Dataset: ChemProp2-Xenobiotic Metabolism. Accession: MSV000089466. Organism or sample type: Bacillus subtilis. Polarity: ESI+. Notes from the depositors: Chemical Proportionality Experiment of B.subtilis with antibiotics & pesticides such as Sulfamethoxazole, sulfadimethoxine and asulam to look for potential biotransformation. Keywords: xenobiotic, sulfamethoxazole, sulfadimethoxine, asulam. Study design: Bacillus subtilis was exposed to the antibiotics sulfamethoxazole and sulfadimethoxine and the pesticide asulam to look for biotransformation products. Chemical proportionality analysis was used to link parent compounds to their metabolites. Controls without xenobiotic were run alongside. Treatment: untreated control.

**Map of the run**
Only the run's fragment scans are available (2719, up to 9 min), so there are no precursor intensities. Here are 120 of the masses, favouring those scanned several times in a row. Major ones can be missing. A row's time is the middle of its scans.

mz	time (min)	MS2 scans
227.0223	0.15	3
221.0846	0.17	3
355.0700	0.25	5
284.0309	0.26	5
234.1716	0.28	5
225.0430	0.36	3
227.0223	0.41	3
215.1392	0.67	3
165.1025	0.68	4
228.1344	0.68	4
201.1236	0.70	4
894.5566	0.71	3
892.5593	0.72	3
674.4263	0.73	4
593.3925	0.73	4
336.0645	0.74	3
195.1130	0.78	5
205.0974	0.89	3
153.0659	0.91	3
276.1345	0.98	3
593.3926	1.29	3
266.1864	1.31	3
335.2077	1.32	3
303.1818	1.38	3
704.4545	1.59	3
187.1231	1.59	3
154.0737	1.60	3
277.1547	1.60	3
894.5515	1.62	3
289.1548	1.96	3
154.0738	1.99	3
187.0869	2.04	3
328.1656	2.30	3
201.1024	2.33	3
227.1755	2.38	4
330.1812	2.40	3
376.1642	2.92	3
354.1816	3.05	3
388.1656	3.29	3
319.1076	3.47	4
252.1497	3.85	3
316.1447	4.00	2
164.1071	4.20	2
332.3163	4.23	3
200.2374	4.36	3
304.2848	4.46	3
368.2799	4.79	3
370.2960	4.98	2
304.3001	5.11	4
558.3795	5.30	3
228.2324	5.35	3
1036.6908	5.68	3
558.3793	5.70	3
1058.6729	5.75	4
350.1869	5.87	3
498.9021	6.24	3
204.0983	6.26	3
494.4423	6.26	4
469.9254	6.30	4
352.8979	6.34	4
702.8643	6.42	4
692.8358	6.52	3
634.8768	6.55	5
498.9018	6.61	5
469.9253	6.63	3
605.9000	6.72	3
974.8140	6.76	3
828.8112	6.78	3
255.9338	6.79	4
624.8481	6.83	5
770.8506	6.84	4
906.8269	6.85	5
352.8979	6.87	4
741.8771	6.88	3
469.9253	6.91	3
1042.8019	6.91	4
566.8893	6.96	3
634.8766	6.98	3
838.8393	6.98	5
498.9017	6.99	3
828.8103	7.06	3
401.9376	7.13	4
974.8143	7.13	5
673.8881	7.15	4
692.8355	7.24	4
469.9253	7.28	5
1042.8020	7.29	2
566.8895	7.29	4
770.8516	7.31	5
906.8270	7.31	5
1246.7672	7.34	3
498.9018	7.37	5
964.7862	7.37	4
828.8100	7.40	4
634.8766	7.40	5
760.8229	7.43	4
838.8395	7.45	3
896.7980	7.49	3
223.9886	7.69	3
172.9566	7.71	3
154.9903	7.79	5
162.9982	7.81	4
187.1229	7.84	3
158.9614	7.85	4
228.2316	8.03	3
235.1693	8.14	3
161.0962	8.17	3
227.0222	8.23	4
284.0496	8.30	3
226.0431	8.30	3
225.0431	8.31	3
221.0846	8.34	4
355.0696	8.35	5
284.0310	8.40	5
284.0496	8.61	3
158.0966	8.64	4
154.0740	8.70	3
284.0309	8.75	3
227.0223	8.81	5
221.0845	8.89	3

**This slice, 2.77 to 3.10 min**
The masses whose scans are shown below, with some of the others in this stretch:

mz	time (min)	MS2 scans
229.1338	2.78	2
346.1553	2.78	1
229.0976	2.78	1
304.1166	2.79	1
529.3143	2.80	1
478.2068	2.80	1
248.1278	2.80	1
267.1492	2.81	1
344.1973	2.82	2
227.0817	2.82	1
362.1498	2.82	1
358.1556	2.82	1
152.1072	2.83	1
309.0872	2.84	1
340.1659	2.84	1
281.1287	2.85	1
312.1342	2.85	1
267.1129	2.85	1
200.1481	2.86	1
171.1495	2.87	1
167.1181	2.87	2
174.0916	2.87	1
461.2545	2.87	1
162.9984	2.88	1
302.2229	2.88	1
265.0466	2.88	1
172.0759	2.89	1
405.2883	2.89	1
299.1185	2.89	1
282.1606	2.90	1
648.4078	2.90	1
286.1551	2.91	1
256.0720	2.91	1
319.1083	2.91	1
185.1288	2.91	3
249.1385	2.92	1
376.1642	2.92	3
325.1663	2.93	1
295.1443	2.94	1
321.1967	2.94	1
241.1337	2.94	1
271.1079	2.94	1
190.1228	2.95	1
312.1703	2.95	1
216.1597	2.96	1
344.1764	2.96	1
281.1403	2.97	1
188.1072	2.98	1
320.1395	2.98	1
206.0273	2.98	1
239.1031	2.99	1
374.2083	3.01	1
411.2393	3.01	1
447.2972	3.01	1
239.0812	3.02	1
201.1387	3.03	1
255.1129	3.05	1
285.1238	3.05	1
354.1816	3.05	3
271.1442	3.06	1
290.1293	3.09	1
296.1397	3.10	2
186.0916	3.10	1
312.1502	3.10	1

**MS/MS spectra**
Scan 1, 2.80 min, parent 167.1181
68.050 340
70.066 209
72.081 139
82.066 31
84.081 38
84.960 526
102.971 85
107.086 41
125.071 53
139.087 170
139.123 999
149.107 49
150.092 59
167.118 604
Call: The ion is C9H15N2O+. Estimated probability 1.00.
Peaks: 68.050 C4H6N+ loss of C5H9NO; 70.066 C4H8N+ loss of C5H7NO; 72.081 C4H10N+ loss of C5H5NO; 107.086 C8H11+ loss of CH4N2O; 125.071 C6H9N2O+ loss of C3H6; 139.087 C7H11N2O+ loss of C2H4; 139.123 C8H15N2+ loss of CO; 149.107 C9H13N2+ loss of H2O; 150.092 C9H12NO+ loss of NH3; 167.118 C9H15N2O+ (precursor)

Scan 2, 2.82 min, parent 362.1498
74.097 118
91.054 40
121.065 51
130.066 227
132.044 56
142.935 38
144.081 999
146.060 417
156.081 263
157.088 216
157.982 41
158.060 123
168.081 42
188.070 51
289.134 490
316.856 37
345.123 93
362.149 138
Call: Ion C21H20N3O3+, likely [M+H]+ of C21H19N3O3; structure open. Estimated probability 0.99. Likely class: Harmala alkaloids.
Chance of each structure for C21H19N3O3 [M+H]+: Indole-3-acetyl-L-tryptophan, O=C(Cc1c[nH]c2ccccc12)NC(Cc1c[nH]c2ccccc12)C(=O)O 12%; O=C(O)C1Cc2c([nH]c3ccccc23)C(Cc2c[nH]c3ccc(O)cc23)N1 (in silico) 8%; O=C(O)C1Cc2c([nH]c3ccccc23)C(Cc2c(O)[nH]c3ccccc23)N1 (in silico) 3%; something else 77%
Peaks: 91.054 C7H7+; 121.065 C8H9O+; 130.066 C9H8N+; 132.044 C8H6NO+; 144.081 C10H10N+; 146.060 C9H8NO+; 156.081 C11H10N+; 157.088 C11H11N+•; 158.060 C10H8NO+; 168.081 C12H10N+; 289.134 C19H17N2O+ loss of C2H3NO2; 345.123 C21H17N2O3+ loss of NH3; 362.149 C21H20N3O3+ (precursor)

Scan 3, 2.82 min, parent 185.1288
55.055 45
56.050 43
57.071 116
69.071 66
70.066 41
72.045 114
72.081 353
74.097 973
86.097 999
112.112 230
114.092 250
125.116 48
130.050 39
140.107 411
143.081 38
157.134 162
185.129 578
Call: The ion is C9H17N2O2+. Estimated probability 1.00. Likely class: Carboxylic acids and derivatives.
Chance of each structure for C9H16N2O2 [M+H]+: 3-methyl-6-(2-methylpropyl)piperazine-2,5-dione, CC(C)CC1NC(=O)C(C)NC1=O 16%; 3-[(2S)-Butan-2-yl]-6-methylpiperazine-2,5-dione, CCC(C)C1NC(=O)C(C)NC1=O 8%; something else 76%
Peaks: 55.055 C4H7+; 56.050 C3H6N+; 57.071 C4H9+; 69.071 C5H9+; 70.066 C4H8N+; 72.045 C3H6NO+; 72.081 C4H10N+; 74.097 C4H12N+; 86.097 C5H12N+ loss of C4H5NO2; 112.112 C7H14N+ loss of C2H3NO2; 114.092 C6H12NO+ loss of C3H5NO; 140.107 C8H14NO+ loss of CH3NO; 157.134 C8H17N2O+ loss of CO; 185.129 C9H17N2O2+ (precursor)

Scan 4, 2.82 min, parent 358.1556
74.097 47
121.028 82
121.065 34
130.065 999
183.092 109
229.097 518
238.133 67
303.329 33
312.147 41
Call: Tentative composition C22H20N3O2+. This ion alone may not settle the call. Estimated probability 0.59.
Peaks: 121.028 C7H5O2+; 130.065 C9H8N+; 183.092 C12H11N2+; 229.097 C13H13N2O2+

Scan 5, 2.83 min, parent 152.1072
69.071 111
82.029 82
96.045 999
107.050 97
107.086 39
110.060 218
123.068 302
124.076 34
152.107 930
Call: The ion is C9H14NO+. Estimated probability 1.00.
Peaks: 69.071 C5H9+ loss of C4H5NO; 82.029 C4H4NO+ loss of C5H10; 96.045 C5H6NO+ loss of C4H8; 107.050 C7H7O+ loss of C2H7N; 110.060 C6H8NO+ loss of C3H6; 123.068 C7H9NO+•; 152.107 C9H14NO+ (precursor)

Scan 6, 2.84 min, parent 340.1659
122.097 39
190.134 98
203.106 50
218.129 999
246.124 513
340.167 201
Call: Tentative composition C19H22N3O3+. Estimated probability 0.66.
Peaks: 190.134 C11H16N3+; 218.129 C12H16N3O+; 246.124 C13H16N3O2+ loss of C6H6O; 340.167 C19H22N3O3+ (precursor)

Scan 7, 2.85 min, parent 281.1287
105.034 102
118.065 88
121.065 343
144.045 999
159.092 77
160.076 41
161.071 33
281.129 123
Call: Ion C17H17N2O2+, likely [M+H]+ of C17H16N2O2; structure open. Estimated probability 0.99. Likely class: Indoles and derivatives.
Chance of each structure for C17H16N2O2 [M+H]+: N-[2-(4-hydroxyphenyl)ethyl]-1H-indole-2-carboxamide, O=C(NCCc1ccc(O)cc1)c1cc2ccccc2[nH]1 42%; N-[2-(4-hydroxyphenyl)ethyl]-1H-indole-3-carboxamide, O=C(NCCc1ccc(O)cc1)c1c[nH]c2ccccc12 4%; something else 54%
Peaks: 105.034 C7H5O+; 118.065 C8H8N+; 121.065 C8H9O+; 144.045 C9H6NO+; 159.092 C10H11N2+; 160.076 C10H10NO+; 281.129 C17H17N2O2+ (precursor)

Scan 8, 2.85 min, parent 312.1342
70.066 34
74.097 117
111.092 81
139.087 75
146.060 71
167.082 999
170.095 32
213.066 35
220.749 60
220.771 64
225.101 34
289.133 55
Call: Ion C17H18N3O3+, likely [M+H]+ of C17H17N3O3; structure open. Estimated probability 0.70.
Chance of each structure for C17H17N3O3 [M+H]+: O=C1C2CC3(CN2C(=O)C2CCCN12)C(=O)Nc1ccccc13 10%; something else 90%
Peaks: 111.092 C6H11N2+; 139.087 C7H11N2O+; 146.060 C9H8NO+; 167.082 C8H11N2O2+

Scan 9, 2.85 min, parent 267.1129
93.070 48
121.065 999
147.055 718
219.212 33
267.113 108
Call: Ion C16H15N2O2+, likely [M+H]+ of C16H14N2O2; structure open. Estimated probability 0.89.
Chance of each structure for C16H14N2O2 [M+H]+: O=c1c2ccccc2ncn1CCc1ccc(O)cc1 (in silico) 14%; 3-[2-(4-hydroxyphenyl)ethylimino]-1H-indol-2-one, O=C1Nc2ccccc2C1=NCCc1ccc(O)cc1 6%; 4-(2-quinazolin-4-yloxyethyl)phenol, Oc1ccc(CCOc2ncnc3ccccc23)cc1 4%; something else 76%
Peaks: 93.070 C7H9+; 121.065 C8H9O+; 147.055 C8H7N2O+; 267.113 C16H15N2O2+ (precursor)

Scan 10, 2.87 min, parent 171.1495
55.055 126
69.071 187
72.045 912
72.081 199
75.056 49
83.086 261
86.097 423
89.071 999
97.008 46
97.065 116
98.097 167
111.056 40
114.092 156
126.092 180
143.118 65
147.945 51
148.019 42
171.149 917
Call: Ion C9H19N2O+, likely [M+H]+ of C9H18N2O; structure open. Estimated probability 0.93.
Chance of each structure for C9H18N2O [M+H]+: 3-Cyclohexyl-1,1-dimethylurea, CN(C)C(=O)NC1CCCCC1 23%; something else 77%
Peaks: 55.055 C4H7+; 69.071 C5H9+; 72.045 C3H6NO+ loss of C6H13N; 72.081 C4H10N+ loss of C5H9NO; 75.056 C2H7N2O+ loss of C7H12; 83.086 C6H11+ loss of C3H8N2O; 86.097 C5H12N+ loss of C4H7NO; 89.071 C3H9N2O+ loss of C6H10; 97.065 C6H9O+ loss of C3H10N2; 98.097 C6H12N+ loss of C3H7NO; 114.092 C6H12NO+ loss of C3H7N; 126.092 C7H12NO+ loss of C2H7N; 143.118 C7H15N2O+ loss of C2H4; 171.149 C9H19N2O+ (precursor)

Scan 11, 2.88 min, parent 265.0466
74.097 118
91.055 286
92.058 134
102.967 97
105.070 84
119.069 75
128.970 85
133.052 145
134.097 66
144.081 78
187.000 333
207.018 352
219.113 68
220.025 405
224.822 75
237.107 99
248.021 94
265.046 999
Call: Neutral losses: NH3 to 248.021, CH3NO to 220.025, C6H6 to 187.000. Fragments with one fitting formula: 105.070 C8H9+, 91.055 C7H7+. Possible markers: 91.055 (benzyl or tropylium). Formula: undetermined. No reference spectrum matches.

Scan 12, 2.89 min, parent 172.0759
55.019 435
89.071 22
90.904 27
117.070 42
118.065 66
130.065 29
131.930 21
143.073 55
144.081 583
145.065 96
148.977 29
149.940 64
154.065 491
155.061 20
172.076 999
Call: The ion is C11H10NO+. Estimated probability 1.00.
Peaks: 55.019 C3H3O+; 117.070 C9H9+ loss of C2HNO; 118.065 C8H8N+ loss of C3H2O; 130.065 C9H8N+ loss of C2H2O; 144.081 C10H10N+ loss of CO; 145.065 C10H9O+ loss of HCN; 154.065 C11H8N+ loss of H2O; 172.076 C11H10NO+ (precursor)

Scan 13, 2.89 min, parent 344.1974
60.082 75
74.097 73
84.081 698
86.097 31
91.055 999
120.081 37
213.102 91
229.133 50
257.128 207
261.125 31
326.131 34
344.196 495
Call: The ion is C19H26N3O3+. Estimated probability 0.99.
Peaks: 60.082 C3H10N+; 74.097 C4H12N+; 84.081 C5H10N+; 91.055 C7H7+; 213.102 C13H13N2O+; 229.133 C14H17N2O+; 257.128 C15H17N2O2+ loss of C4H9NO; 344.196 C19H26N3O3+ (precursor)

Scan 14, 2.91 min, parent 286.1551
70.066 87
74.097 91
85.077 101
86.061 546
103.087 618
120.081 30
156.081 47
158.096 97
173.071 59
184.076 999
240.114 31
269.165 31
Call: Ion C16H20N3O2+; neutral C16H19N3O2, RDBE 9; structure open.
Peaks: 70.066 C4H8N+; 74.097 C4H12N+; 85.077 C4H9N2+; 86.061 C4H8NO+; 103.087 C4H11N2O+; 156.081 C11H10N+; 158.096 C11H12N+; 173.071 C10H9N2O+; 184.076 C12H10NO+

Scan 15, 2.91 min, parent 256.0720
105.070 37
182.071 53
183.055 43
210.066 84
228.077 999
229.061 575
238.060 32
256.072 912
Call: Ion C13H10N3O3+, likely [M+H]+ of C13H9N3O3; structure open. Estimated probability 0.97.
Chance of each structure for C13H9N3O3 [M+H]+: 1-carbamoyl-9H-pyrido[3,4-b]indole-3-carboxylic acid, NC(=O)c1nc(C(=O)O)cc2c1[nH]c1ccccc12 48%; something else 52%
Peaks: 182.071 C11H8N3+ loss of C2H2O3; 183.055 C11H7N2O+ loss of C2H3NO2; 210.066 C12H8N3O+ loss of CH2O2; 228.077 C12H10N3O2+ loss of CO; 229.061 C12H9N2O3+ loss of HCN; 256.072 C13H10N3O3+ (precursor)

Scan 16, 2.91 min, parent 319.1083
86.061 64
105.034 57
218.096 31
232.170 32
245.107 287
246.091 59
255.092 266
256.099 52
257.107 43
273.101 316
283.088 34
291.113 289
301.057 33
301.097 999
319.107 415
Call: Ion C19H15N2O3+, likely [M+H]+ of C19H14N2O3; structure open. Estimated probability 0.94.
Chance of each structure for C19H14N2O3 [M+H]+: O=C(O)c1cc2c([nH]c3ccccc32)c(C(O)c2ccccc2)n1 (in silico) 15%; O=C(O)c1cc2c([nH]c3ccccc32)c(-c2ccc(CO)cc2)n1 4%; something else 81%
Peaks: 105.034 C7H5O+; 245.107 C17H13N2+ loss of C2H2O3; 246.091 C17H12NO+ loss of C2H3NO2; 255.092 C18H11N2+ loss of CH2O2 + H2O; 257.107 C18H13N2+ loss of CH2O3; 291.113 C18H15N2O2+ loss of CO; 301.097 C19H13N2O2+ loss of H2O; 319.107 C19H15N2O3+ (precursor)

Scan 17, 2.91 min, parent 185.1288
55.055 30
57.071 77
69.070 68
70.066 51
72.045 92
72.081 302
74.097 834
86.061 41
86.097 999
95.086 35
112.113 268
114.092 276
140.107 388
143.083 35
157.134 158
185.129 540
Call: The ion is C9H17N2O2+. Estimated probability 1.00. Likely class: Carboxylic acids and derivatives.
Chance of each structure for C9H16N2O2 [M+H]+: 3-methyl-6-(2-methylpropyl)piperazine-2,5-dione, CC(C)CC1NC(=O)C(C)NC1=O 16%; 3-[(2S)-Butan-2-yl]-6-methylpiperazine-2,5-dione, CCC(C)C1NC(=O)C(C)NC1=O 8%; something else 76%
Peaks: 57.071 C4H9+; 69.070 C5H9+; 70.066 C4H8N+; 72.045 C3H6NO+; 72.081 C4H10N+; 74.097 C4H12N+; 86.061 C4H8NO+ loss of C5H9NO; 86.097 C5H12N+ loss of C4H5NO2; 112.113 C7H14N+ loss of C2H3NO2; 114.092 C6H12NO+ loss of C3H5NO; 140.107 C8H14NO+ loss of CH3NO; 157.134 C8H17N2O+ loss of CO; 185.129 C9H17N2O2+ (precursor)

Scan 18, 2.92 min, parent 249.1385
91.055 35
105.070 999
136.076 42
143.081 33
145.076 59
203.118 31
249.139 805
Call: Tentative composition C17H17N2+. Estimated probability 0.78.
Peaks: 105.070 C8H9+; 145.076 C9H9N2+; 249.139 C17H17N2+ (precursor)

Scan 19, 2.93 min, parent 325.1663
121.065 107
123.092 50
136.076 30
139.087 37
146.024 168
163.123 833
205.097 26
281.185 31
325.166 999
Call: The ion is C18H21N4O2+. Estimated probability 1.00.
Peaks: 121.065 C8H9O+; 123.092 C7H11N2+; 139.087 C7H11N2O+; 163.123 C10H15N2+; 325.166 C18H21N4O2+ (precursor)

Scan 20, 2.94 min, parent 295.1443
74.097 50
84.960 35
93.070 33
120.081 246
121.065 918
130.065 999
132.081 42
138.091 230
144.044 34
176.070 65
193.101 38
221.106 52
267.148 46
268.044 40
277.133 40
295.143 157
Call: The ion is C18H19N2O2+. Estimated probability 1.00. Likely class: Indoles and derivatives.
Peaks: 74.097 C4H12N+; 120.081 C8H10N+; 121.065 C8H9O+; 130.065 C9H8N+; 132.081 C9H10N+; 138.091 C8H12NO+; 176.070 C10H10NO2+; 277.133 C18H17N2O+ loss of H2O; 295.143 C18H19N2O2+ (precursor)

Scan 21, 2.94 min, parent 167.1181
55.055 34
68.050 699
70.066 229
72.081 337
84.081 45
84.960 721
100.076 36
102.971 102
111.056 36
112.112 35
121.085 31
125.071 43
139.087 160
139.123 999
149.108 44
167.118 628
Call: The ion is C9H15N2O+. Estimated probability 1.00.
Peaks: 68.050 C4H6N+ loss of C5H9NO; 70.066 C4H8N+ loss of C5H7NO; 72.081 C4H10N+ loss of C5H5NO; 84.081 C5H10N+ loss of C4H5NO; 125.071 C6H9N2O+ loss of C3H6; 139.087 C7H11N2O+ loss of C2H4; 139.123 C8H15N2+ loss of CO; 149.108 C9H13N2+ loss of H2O; 167.118 C9H15N2O+ (precursor)

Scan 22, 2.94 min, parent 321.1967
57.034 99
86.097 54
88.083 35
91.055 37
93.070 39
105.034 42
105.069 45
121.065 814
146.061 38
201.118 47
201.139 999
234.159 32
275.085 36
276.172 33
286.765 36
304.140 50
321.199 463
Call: The ion is C21H25N2O+. Estimated probability 0.99.
Peaks: 57.034 C3H5O+; 86.097 C5H12N+; 105.034 C7H5O+; 105.069 C8H9+; 121.065 C8H9O+; 201.139 C13H17N2+; 321.199 C21H25N2O+ (precursor)

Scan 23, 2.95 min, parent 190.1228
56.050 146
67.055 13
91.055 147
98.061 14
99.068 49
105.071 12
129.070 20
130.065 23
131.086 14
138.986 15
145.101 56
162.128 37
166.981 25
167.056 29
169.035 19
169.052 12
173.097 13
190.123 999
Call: The ion is C12H16NO+. Estimated probability 0.99.
Peaks: 56.050 C3H6N+; 67.055 C5H7+; 91.055 C7H7+ loss of C5H9NO; 98.061 C5H8NO+ loss of C7H8; 105.071 C8H9+ loss of C4H7NO; 129.070 C10H9+ loss of C2H7NO; 130.065 C9H8N+ loss of C3H8O; 131.086 C10H11+ loss of C2H5NO; 145.101 C11H13+ loss of CH3NO; 162.128 C11H16N+ loss of CO; 173.097 C12H13O+ loss of NH3; 190.123 C12H16NO+ (precursor)

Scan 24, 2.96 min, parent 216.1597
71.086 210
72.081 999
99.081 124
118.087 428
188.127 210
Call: Ion C11H22NO3+, likely [M+H]+ of C11H21NO3; structure open. Estimated probability 0.99. Likely class: Carboxylic acids and derivatives.
Peaks: 71.086 C5H11+; 72.081 C4H10N+; 99.081 C6H11O+; 118.087 C5H12NO2+ loss of C6H10O

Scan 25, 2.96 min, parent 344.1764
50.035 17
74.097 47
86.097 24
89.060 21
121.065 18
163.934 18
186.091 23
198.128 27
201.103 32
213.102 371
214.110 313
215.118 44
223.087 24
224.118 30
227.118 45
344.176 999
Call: Tentative composition C22H22N3O+. Estimated probability 0.51.
Peaks: 74.097 C4H12N+; 86.097 C5H12N+; 121.065 C8H9O+; 198.128 C14H16N+; 201.103 C12H13N2O+; 213.102 C13H13N2O+; 214.110 C13H14N2O+•; 215.118 C13H15N2O+; 223.087 C14H11N2O+; 227.118 C14H15N2O+; 344.176 C22H22N3O+ (precursor)

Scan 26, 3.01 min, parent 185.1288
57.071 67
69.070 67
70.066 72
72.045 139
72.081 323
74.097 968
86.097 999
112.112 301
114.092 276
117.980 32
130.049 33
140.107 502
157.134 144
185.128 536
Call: The ion is C9H17N2O2+. Estimated probability 1.00. Likely class: Carboxylic acids and derivatives.
Chance of each structure for C9H16N2O2 [M+H]+: 3-methyl-6-(2-methylpropyl)piperazine-2,5-dione, CC(C)CC1NC(=O)C(C)NC1=O 16%; 3-[(2S)-Butan-2-yl]-6-methylpiperazine-2,5-dione, CCC(C)C1NC(=O)C(C)NC1=O 8%; something else 76%
Peaks: 57.071 C4H9+; 69.070 C5H9+; 70.066 C4H8N+; 72.045 C3H6NO+; 72.081 C4H10N+; 74.097 C4H12N+; 86.097 C5H12N+ loss of C4H5NO2; 112.112 C7H14N+ loss of C2H3NO2; 114.092 C6H12NO+ loss of C3H5NO; 140.107 C8H14NO+ loss of CH3NO; 157.134 C8H17N2O+ loss of CO; 185.128 C9H17N2O2+ (precursor)

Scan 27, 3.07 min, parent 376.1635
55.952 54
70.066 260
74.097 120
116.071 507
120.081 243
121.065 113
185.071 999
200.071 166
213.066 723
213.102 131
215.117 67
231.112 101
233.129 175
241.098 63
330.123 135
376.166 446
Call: The ion is C20H23N3NaO3+. This ion alone may not settle the call. Estimated probability 0.96.
Peaks: 70.066 C4H8N+; 74.097 C4H12N+; 116.071 C5H10NO2+; 120.081 C8H10N+; 121.065 C8H9O+; 185.071 C11H9N2O+; 200.071 C12H10NO2+; 213.066 C12H9N2O2+; 213.102 C13H13N2O+; 231.112 C11H16N2NaO2+; 233.129 C13H17N2O2+; 241.098 C14H13N2O2+; 376.166 C20H23N3NaO3+ (precursor)

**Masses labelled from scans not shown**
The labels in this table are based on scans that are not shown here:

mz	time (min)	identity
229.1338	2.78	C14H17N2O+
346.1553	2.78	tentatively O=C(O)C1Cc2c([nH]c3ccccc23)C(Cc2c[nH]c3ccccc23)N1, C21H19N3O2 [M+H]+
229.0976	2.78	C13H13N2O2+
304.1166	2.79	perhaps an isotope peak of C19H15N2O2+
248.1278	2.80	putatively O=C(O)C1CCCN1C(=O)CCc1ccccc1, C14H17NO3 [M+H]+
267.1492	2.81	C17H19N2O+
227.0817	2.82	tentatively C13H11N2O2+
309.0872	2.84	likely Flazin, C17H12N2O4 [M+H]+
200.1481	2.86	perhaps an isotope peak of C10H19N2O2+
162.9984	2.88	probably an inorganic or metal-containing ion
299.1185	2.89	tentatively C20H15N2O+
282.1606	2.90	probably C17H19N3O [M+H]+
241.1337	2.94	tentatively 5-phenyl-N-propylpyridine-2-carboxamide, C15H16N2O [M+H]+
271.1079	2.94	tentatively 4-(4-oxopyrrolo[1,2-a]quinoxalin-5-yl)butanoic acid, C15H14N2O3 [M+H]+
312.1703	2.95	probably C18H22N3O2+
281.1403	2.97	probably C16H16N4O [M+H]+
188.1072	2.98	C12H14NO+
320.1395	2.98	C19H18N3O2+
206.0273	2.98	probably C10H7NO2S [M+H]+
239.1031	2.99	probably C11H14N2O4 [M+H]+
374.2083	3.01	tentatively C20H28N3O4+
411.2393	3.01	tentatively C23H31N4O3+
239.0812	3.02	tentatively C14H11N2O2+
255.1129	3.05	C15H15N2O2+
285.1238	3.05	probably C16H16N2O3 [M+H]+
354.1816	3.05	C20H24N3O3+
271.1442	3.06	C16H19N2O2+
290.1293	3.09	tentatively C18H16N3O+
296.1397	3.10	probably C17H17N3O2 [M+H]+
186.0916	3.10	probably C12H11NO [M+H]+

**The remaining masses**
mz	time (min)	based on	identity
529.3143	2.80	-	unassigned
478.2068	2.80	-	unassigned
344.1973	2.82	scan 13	C19H26N3O3+
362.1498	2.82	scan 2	probably C21H19N3O3 [M+H]+
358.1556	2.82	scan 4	tentatively C22H20N3O2+
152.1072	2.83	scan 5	C9H14NO+
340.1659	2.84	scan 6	tentatively C19H22N3O3+
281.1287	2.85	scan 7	probably C17H16N2O2 [M+H]+
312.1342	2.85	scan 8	probably C17H17N3O3 [M+H]+
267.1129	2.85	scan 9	probably C16H14N2O2 [M+H]+
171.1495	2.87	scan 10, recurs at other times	probably C9H18N2O [M+H]+ (perhaps background, or a peak's tail)
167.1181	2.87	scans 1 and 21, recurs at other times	C9H15N2O+ (perhaps background, or a peak's tail)
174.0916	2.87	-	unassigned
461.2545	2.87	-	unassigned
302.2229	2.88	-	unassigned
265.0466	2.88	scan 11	unassigned
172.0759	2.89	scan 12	C11H10NO+
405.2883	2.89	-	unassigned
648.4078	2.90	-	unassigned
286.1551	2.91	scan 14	C16H20N3O2+
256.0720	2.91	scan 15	probably C13H9N3O3 [M+H]+
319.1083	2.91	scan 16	probably C19H14N2O3 [M+H]+
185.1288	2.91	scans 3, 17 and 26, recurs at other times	C9H17N2O2+ (perhaps background, or a peak's tail)
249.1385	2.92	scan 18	tentatively C17H17N2+
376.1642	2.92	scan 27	probably C20H23N3NaO3+
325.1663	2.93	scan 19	C18H21N4O2+
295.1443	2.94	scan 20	C18H19N2O2+
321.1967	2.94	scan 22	C21H25N2O+
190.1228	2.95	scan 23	C12H16NO+
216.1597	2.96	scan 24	probably C11H21NO3 [M+H]+
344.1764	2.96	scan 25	tentatively C22H22N3O+
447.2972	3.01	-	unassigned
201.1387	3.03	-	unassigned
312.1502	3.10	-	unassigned